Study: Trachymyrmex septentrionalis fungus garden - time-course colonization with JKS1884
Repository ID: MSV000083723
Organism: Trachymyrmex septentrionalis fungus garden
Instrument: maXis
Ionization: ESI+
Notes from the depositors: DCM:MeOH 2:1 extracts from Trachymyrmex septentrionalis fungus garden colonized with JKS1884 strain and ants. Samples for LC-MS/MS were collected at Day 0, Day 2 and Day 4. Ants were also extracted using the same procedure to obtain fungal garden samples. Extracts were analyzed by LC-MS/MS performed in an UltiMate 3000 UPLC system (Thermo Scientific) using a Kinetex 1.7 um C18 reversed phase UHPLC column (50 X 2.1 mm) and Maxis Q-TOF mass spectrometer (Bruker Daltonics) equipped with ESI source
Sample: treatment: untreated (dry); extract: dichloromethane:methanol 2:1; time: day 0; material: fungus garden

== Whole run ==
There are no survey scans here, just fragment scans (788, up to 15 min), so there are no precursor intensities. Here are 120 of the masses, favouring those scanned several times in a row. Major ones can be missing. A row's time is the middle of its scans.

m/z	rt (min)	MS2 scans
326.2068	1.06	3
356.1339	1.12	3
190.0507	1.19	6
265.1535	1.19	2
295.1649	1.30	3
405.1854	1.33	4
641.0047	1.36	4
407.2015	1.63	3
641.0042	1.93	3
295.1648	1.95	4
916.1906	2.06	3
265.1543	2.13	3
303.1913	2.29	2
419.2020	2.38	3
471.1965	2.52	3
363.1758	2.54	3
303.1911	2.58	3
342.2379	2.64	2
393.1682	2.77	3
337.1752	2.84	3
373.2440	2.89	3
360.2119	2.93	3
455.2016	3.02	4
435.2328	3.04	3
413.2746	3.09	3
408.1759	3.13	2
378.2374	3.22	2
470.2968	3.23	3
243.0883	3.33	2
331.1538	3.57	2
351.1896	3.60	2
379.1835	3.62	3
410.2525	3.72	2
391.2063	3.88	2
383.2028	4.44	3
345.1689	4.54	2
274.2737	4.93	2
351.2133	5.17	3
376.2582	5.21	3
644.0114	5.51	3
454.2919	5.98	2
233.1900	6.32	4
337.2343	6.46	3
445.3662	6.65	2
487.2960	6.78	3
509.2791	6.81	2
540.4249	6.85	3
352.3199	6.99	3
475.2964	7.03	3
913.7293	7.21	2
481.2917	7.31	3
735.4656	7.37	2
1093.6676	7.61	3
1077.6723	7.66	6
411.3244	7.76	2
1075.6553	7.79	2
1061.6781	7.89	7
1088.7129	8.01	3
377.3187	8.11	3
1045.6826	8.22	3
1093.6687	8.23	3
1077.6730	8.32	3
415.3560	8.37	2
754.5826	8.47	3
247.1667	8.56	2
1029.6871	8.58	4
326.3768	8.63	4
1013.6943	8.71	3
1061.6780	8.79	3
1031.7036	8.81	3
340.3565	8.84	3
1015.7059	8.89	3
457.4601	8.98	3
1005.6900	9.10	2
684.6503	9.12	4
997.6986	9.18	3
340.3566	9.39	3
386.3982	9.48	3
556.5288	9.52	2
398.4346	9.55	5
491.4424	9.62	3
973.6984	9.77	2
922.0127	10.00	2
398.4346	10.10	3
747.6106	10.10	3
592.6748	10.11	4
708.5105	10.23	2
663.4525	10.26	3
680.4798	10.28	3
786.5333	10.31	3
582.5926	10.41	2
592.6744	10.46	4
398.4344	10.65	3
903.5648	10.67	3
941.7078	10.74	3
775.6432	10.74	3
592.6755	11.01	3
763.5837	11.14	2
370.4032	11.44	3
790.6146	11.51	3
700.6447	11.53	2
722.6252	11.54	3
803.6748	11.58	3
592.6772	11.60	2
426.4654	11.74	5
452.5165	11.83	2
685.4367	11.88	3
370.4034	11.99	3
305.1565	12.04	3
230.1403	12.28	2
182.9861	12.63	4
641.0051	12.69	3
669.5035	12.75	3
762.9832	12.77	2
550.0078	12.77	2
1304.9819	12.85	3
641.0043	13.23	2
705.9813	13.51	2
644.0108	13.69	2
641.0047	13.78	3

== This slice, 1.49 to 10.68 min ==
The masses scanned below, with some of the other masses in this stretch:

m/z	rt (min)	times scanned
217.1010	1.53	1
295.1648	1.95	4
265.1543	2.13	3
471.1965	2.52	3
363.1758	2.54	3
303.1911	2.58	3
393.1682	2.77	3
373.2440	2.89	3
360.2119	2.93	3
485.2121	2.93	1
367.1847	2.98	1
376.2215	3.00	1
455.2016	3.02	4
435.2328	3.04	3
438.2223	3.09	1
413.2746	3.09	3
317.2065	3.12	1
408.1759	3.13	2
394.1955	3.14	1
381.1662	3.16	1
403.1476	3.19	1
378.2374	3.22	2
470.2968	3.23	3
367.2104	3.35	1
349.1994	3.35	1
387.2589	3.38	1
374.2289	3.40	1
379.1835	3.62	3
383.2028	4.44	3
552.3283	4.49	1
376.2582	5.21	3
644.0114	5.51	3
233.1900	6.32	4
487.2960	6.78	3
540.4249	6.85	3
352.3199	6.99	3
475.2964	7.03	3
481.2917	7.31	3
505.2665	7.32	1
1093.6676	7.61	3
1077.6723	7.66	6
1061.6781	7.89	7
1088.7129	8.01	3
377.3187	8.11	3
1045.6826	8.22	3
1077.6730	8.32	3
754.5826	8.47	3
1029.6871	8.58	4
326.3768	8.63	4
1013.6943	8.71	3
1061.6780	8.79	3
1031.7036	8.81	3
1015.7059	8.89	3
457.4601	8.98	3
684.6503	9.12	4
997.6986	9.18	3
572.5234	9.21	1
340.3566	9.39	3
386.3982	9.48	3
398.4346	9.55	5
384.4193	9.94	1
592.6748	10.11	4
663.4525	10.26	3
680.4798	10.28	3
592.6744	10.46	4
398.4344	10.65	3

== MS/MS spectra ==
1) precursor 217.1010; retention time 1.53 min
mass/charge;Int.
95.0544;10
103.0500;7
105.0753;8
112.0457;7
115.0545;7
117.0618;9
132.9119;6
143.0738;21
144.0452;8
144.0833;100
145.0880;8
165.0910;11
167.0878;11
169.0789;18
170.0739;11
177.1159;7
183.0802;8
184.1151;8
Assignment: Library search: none. Formula: undetermined. Fragments with one fitting formula: 103.0500 C3H7N2O2+.

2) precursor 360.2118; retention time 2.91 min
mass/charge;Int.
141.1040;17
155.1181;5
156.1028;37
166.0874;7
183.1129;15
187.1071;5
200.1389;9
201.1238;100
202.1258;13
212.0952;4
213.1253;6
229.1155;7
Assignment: Likely formula C16H29N3O6 ([M+H]+, ion C16H30N3O6+).
Fragment ions:
- 141.1040 C7H13N2O+
- 155.1181 C8H15N2O+
- 156.1028 C8H14NO2+
- 166.0874 C9H12NO2+ (loss of C7H18N2O4)
- 183.1129 C9H15N2O2+ (loss of C7H15NO4)
- 201.1238 C9H17N2O3+ (loss of C7H13NO3)
- 213.1253 C10H17N2O3+ (loss of C6H13NO3)

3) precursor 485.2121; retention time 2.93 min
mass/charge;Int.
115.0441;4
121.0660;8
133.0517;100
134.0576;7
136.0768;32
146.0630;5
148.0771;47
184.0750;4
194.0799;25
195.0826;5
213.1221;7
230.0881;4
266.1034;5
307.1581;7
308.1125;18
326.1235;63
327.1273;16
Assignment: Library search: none. Formula: undetermined. Fragments with one fitting formula: 136.0768 C8H10NO+, 121.0660 C8H9O+.

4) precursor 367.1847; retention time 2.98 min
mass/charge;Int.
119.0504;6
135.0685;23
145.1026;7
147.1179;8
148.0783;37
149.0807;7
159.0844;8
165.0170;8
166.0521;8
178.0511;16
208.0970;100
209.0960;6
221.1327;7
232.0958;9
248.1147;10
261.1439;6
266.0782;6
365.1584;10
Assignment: Best ion formula, uncertain: C18H27N2O6+.
Fragment ions:
- 119.0504 C8H7O+
- 135.0685 C8H9NO+•
- 145.1026 C11H13+
- 147.1179 C11H15+
- 178.0511 C9H8NO3+ (loss of C9H19NO3)
- 208.0970 C11H14NO3+ (loss of C7H13NO3)
- 209.0960 C15H13O+
- 221.1327 C17H17+
- 248.1147 C10H18NO6+ (loss of C8H9N)

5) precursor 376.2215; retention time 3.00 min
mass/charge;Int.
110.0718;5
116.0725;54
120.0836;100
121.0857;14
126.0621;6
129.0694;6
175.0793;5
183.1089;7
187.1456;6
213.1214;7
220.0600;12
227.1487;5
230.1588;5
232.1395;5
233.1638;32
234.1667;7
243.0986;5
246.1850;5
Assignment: Best ion formula, uncertain: C20H30N3O4+. Much of the strong signal is not assigned to this ion.

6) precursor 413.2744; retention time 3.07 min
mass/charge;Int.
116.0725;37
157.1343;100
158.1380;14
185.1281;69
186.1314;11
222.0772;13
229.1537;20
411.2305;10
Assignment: Best ion formula, uncertain: C20H37N4O5+. A better scan would help confirm this.

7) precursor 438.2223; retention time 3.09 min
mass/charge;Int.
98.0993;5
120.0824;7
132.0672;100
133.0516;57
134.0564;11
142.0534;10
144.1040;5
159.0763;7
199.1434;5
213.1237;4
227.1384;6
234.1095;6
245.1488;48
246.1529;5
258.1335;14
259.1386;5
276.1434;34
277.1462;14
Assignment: Likely formula C21H31N3O7 ([M+H]+, ion C21H32N3O7+).

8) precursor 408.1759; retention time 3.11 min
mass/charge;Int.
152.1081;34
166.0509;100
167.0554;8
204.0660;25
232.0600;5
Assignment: Best ion formula, uncertain: C19H26N3O7+.
Fragment ions:
- 152.1081 C9H14NO+
- 166.0509 C8H8NO3+
- 204.0660 C11H10NO3+

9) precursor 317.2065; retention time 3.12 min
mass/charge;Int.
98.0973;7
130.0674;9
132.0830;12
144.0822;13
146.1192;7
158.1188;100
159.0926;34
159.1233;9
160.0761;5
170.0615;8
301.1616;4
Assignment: Likely formula C15H28N2O5 ([M+H]+, ion C15H29N2O5+). Likely class: Carboxylic acids and derivatives.
Fragment ions:
- 98.0973 C6H12N+
- 144.0822 C10H10N+
- 146.1192 C7H16NO2+ (loss of C8H13NO3)
- 158.1188 C8H16NO2+ (loss of C7H13NO3)
- 159.0926 C10H11N2+
- 160.0761 C10H10NO+
- 170.0615 C11H8NO+

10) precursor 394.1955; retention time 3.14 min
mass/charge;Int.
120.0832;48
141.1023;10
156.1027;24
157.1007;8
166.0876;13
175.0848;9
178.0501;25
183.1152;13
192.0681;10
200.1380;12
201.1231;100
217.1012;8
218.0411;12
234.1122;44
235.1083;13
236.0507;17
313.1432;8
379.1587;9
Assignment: Tentatively Glu-Val-Phe, CC(C)C(NC(=O)C(N)CCC(=O)O)C(=O)NC(Cc1ccccc1)C(=O)O or a related isomer (C19H27N3O6, [M+H]+).
Fragment ions:
- 141.1023 C7H13N2O+
- 156.1027 C8H14NO2+
- 166.0876 C9H12NO2+
- 178.0501 C9H8NO3+
- 201.1231 C9H17N2O3+ (loss of C10H11NO3)
- 217.1012 C17H13+
- 218.0411 C6H8N3O6+ (loss of C13H20)
- 234.1122 C13H16NO3+ (loss of C6H12N2O3)
- 235.1083 C12H15N2O3+ (loss of C7H13NO3)
Chance of each structure for C19H27N3O6 [M+H]+:
- 0.14 Glu-Val-Phe, CC(C)C(NC(=O)C(N)CCC(=O)O)C(=O)NC(Cc1ccccc1)C(=O)O
- 0.05 Asp-Leu-Phe, CC(C)CC(NC(=O)C(N)CC(=O)O)C(=O)NC(Cc1ccccc1)C(=O)O
- 0.04 Asp-Ile-Phe, CCC(C)C(NC(=O)C(N)CC(=O)O)C(=O)NC(Cc1ccccc1)C(=O)O
- 0.03 Leu-Asp-Phe, CC(C)CC(N)C(=O)NC(CC(=O)O)C(=O)NC(Cc1ccccc1)C(=O)O
- 0.74 none of these

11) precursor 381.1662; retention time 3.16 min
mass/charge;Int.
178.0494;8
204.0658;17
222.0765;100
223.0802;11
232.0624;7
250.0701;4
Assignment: Likely formula C18H24N2O7 ([M+H]+, ion C18H25N2O7+). Likely class: Carboxylic acids and derivatives.
Fragment ions:
- 204.0658 C11H10NO3+ (loss of C7H15NO4)
- 222.0765 C11H12NO4+ (loss of C7H13NO3)
- 232.0624 C12H10NO4+ (loss of C6H15NO3)

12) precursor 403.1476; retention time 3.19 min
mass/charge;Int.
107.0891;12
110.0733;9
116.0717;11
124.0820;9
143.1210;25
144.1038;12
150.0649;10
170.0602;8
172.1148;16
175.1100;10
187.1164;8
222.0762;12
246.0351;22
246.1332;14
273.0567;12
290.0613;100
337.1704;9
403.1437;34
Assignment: Appears at about the same time as scan 11, and together they fit one molecule, C18H24N2O7, as [M+H]+ there and [M+Na]+ here. The ion is then C18H24N2NaO7+.

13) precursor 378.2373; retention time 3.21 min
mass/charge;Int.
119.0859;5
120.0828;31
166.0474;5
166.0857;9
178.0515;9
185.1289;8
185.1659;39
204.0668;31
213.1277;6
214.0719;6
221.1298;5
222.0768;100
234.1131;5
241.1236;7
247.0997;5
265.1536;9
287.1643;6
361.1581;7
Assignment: Likely formula C20H31N3O4 ([M+H]+, ion C20H32N3O4+). A better scan would help confirm this.
Fragment ions:
- 119.0859 C9H11+
- 178.0515 C9H8NO3+
- 185.1289 C9H17N2O2+ (loss of C11H15NO2)
- 185.1659 C10H21N2O+ (loss of C10H11NO3)
- 204.0668 C11H10NO3+ (loss of C9H22N2O)
- 213.1277 C15H17O+ (loss of C5H15N3O3)
- 221.1298 C12H17N2O2+ (loss of C8H15NO2)
- 222.0768 C11H12NO4+ (loss of C9H20N2)
- 234.1131 C13H16NO3+ (loss of C7H16N2O)

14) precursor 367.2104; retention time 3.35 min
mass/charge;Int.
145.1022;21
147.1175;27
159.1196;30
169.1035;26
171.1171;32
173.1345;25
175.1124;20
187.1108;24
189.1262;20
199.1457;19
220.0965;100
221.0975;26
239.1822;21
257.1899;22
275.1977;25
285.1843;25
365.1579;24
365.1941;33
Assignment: Likely formula C20H30O6 ([M+H]+, ion C20H31O6+).

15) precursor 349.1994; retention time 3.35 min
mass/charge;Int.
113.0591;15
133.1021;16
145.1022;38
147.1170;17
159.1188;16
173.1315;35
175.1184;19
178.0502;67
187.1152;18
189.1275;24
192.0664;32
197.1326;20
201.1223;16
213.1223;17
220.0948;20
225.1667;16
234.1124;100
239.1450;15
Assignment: Likely formula C20H28O5 ([M+H]+, ion C20H29O5+). Much of the strong signal is not assigned to this ion.

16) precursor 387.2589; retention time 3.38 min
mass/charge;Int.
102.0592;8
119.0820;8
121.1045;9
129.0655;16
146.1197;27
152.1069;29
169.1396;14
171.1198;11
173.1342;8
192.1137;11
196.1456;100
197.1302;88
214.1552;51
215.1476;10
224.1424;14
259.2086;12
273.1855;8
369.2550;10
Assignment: Best ion formula, uncertain: C18H35N4O5+.
Fragment ions:
- 119.0820 C4H11N2O2+
- 129.0655 C5H9N2O2+
- 152.1069 C9H14NO+
- 173.1342 C13H17+
- 192.1137 C10H14N3O+
- 196.1456 C10H18N3O+ (loss of C8H17NO4)
- 197.1302 C10H17N2O2+ (loss of C8H18N2O3)
- 214.1552 C10H20N3O2+ (loss of C8H15NO3)
- 224.1424 C13H20O3+•

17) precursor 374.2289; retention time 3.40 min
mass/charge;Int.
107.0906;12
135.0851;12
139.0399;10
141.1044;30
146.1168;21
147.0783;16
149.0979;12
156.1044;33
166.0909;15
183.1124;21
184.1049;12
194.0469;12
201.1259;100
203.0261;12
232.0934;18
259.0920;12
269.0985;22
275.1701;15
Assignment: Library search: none. Formula: undetermined. Fragments with one fitting formula: 149.0979 C10H13O+.

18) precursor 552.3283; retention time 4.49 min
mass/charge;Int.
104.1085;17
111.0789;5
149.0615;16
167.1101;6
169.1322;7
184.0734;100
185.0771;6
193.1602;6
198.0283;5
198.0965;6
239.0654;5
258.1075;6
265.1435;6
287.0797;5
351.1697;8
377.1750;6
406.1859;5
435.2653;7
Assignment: Best ion formula, uncertain: C26H51NO9P+.
Fragment ions:
- 104.1085 C5H14NO+
- 149.0615 C9H9O2+
- 184.0734 C5H15NO4P+
- 193.1602 C13H21O+
- 265.1435 C15H21O4+
- 377.1750 C17H30O7P+ (loss of C9H21NO2)
- 435.2653 C25H40O4P+

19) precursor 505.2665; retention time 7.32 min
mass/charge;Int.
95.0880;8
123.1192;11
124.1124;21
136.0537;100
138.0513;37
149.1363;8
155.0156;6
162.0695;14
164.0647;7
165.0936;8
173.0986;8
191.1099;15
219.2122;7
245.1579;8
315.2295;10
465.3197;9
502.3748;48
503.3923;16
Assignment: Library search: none. Formula: undetermined. Fragments with one fitting formula: 124.1124 C8H14N+.

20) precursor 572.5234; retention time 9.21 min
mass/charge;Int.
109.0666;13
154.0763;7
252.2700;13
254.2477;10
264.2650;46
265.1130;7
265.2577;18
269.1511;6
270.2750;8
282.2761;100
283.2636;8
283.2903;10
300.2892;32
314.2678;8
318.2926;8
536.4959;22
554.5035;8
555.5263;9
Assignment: Composition C34H70NO5+; not identified further. Much of the strong signal is not assigned to this ion.

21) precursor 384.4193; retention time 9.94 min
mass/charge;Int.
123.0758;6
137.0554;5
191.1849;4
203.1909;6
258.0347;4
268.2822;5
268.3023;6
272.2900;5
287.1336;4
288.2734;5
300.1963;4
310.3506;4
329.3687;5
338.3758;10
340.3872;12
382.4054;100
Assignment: Best ion formula, uncertain: C25H54NO+.

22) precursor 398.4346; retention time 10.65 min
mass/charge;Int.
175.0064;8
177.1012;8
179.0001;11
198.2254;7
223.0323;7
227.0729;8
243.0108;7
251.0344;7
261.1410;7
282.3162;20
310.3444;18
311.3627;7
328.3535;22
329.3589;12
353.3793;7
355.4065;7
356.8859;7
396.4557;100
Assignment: Best ion formula, uncertain: C26H56NO+. Much of the strong signal is not assigned to this ion.

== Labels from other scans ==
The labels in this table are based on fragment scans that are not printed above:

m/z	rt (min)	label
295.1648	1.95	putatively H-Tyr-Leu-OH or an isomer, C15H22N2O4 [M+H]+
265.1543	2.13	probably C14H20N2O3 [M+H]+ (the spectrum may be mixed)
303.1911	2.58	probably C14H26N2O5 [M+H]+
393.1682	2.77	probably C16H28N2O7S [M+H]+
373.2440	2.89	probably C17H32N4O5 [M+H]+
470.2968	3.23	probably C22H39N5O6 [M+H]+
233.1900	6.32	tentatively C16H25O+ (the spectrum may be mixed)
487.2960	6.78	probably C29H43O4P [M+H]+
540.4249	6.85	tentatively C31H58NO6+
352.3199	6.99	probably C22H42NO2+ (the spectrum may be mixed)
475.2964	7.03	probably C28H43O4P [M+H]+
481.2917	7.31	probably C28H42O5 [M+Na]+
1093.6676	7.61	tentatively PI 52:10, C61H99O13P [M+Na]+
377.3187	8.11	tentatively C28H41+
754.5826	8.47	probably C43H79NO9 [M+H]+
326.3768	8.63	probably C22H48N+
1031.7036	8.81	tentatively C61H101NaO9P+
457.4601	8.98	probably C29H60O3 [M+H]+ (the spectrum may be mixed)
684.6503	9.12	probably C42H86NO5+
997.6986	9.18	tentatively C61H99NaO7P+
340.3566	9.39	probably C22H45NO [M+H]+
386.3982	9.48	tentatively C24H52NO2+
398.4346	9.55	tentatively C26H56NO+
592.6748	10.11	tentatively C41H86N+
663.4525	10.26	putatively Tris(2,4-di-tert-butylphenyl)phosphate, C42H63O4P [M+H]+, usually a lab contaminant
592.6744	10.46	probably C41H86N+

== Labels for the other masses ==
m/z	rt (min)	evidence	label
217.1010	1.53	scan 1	unknown
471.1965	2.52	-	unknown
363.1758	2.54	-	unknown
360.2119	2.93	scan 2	probably C16H29N3O6 [M+H]+
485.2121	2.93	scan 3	unknown
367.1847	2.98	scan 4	tentatively C18H27N2O6+
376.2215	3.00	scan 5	tentatively C20H30N3O4+ (the spectrum may be mixed)
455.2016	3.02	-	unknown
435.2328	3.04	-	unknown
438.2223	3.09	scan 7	probably C21H31N3O7 [M+H]+
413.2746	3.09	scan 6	tentatively C20H37N4O5+
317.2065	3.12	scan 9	probably C15H28N2O5 [M+H]+
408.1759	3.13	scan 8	tentatively C19H26N3O7+
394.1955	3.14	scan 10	tentatively Glu-Val-Phe or an isomer, C19H27N3O6 [M+H]+
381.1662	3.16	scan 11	probably C18H24N2O7 [M+H]+
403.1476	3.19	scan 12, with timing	probably [M+Na]+ of the molecule that gives 381.1662 (C18H24N2O7)
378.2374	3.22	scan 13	probably C20H31N3O4 [M+H]+
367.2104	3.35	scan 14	probably C20H30O6 [M+H]+
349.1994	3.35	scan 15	probably C20H28O5 [M+H]+ (the spectrum may be mixed)
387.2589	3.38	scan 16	tentatively C18H35N4O5+
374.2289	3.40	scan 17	unknown
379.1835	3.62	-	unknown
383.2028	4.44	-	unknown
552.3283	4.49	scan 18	tentatively C26H51NO9P+
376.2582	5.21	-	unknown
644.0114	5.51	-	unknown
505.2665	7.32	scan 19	unknown
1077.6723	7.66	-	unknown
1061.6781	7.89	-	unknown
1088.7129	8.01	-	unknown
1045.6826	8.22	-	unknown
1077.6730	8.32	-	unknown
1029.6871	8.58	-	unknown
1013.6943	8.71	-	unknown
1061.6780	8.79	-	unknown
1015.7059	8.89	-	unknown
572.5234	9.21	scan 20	probably C34H70NO5+ (the spectrum may be mixed)
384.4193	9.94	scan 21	tentatively C25H54NO+
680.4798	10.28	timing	probably [M+NH4]+ of the molecule that gives 663.4525 (putatively Tris(2,4-di-tert-butylphenyl)phosphate), usually a lab contaminant
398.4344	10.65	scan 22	tentatively C26H56NO+ (the spectrum may be mixed)

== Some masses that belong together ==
- At 3.16 min, 2 masses probably come from one molecule, C18H24N2O7: 381.1662 [M+H]+ and 403.1476 [M+Na]+.
- At 10.26 min, 2 masses probably come from one molecule, putatively Tris(2,4-di-tert-butylphenyl)phosphate (C42H63O4P), usually a lab contaminant: 663.4525 [M+H]+ and 680.4798 [M+NH4]+.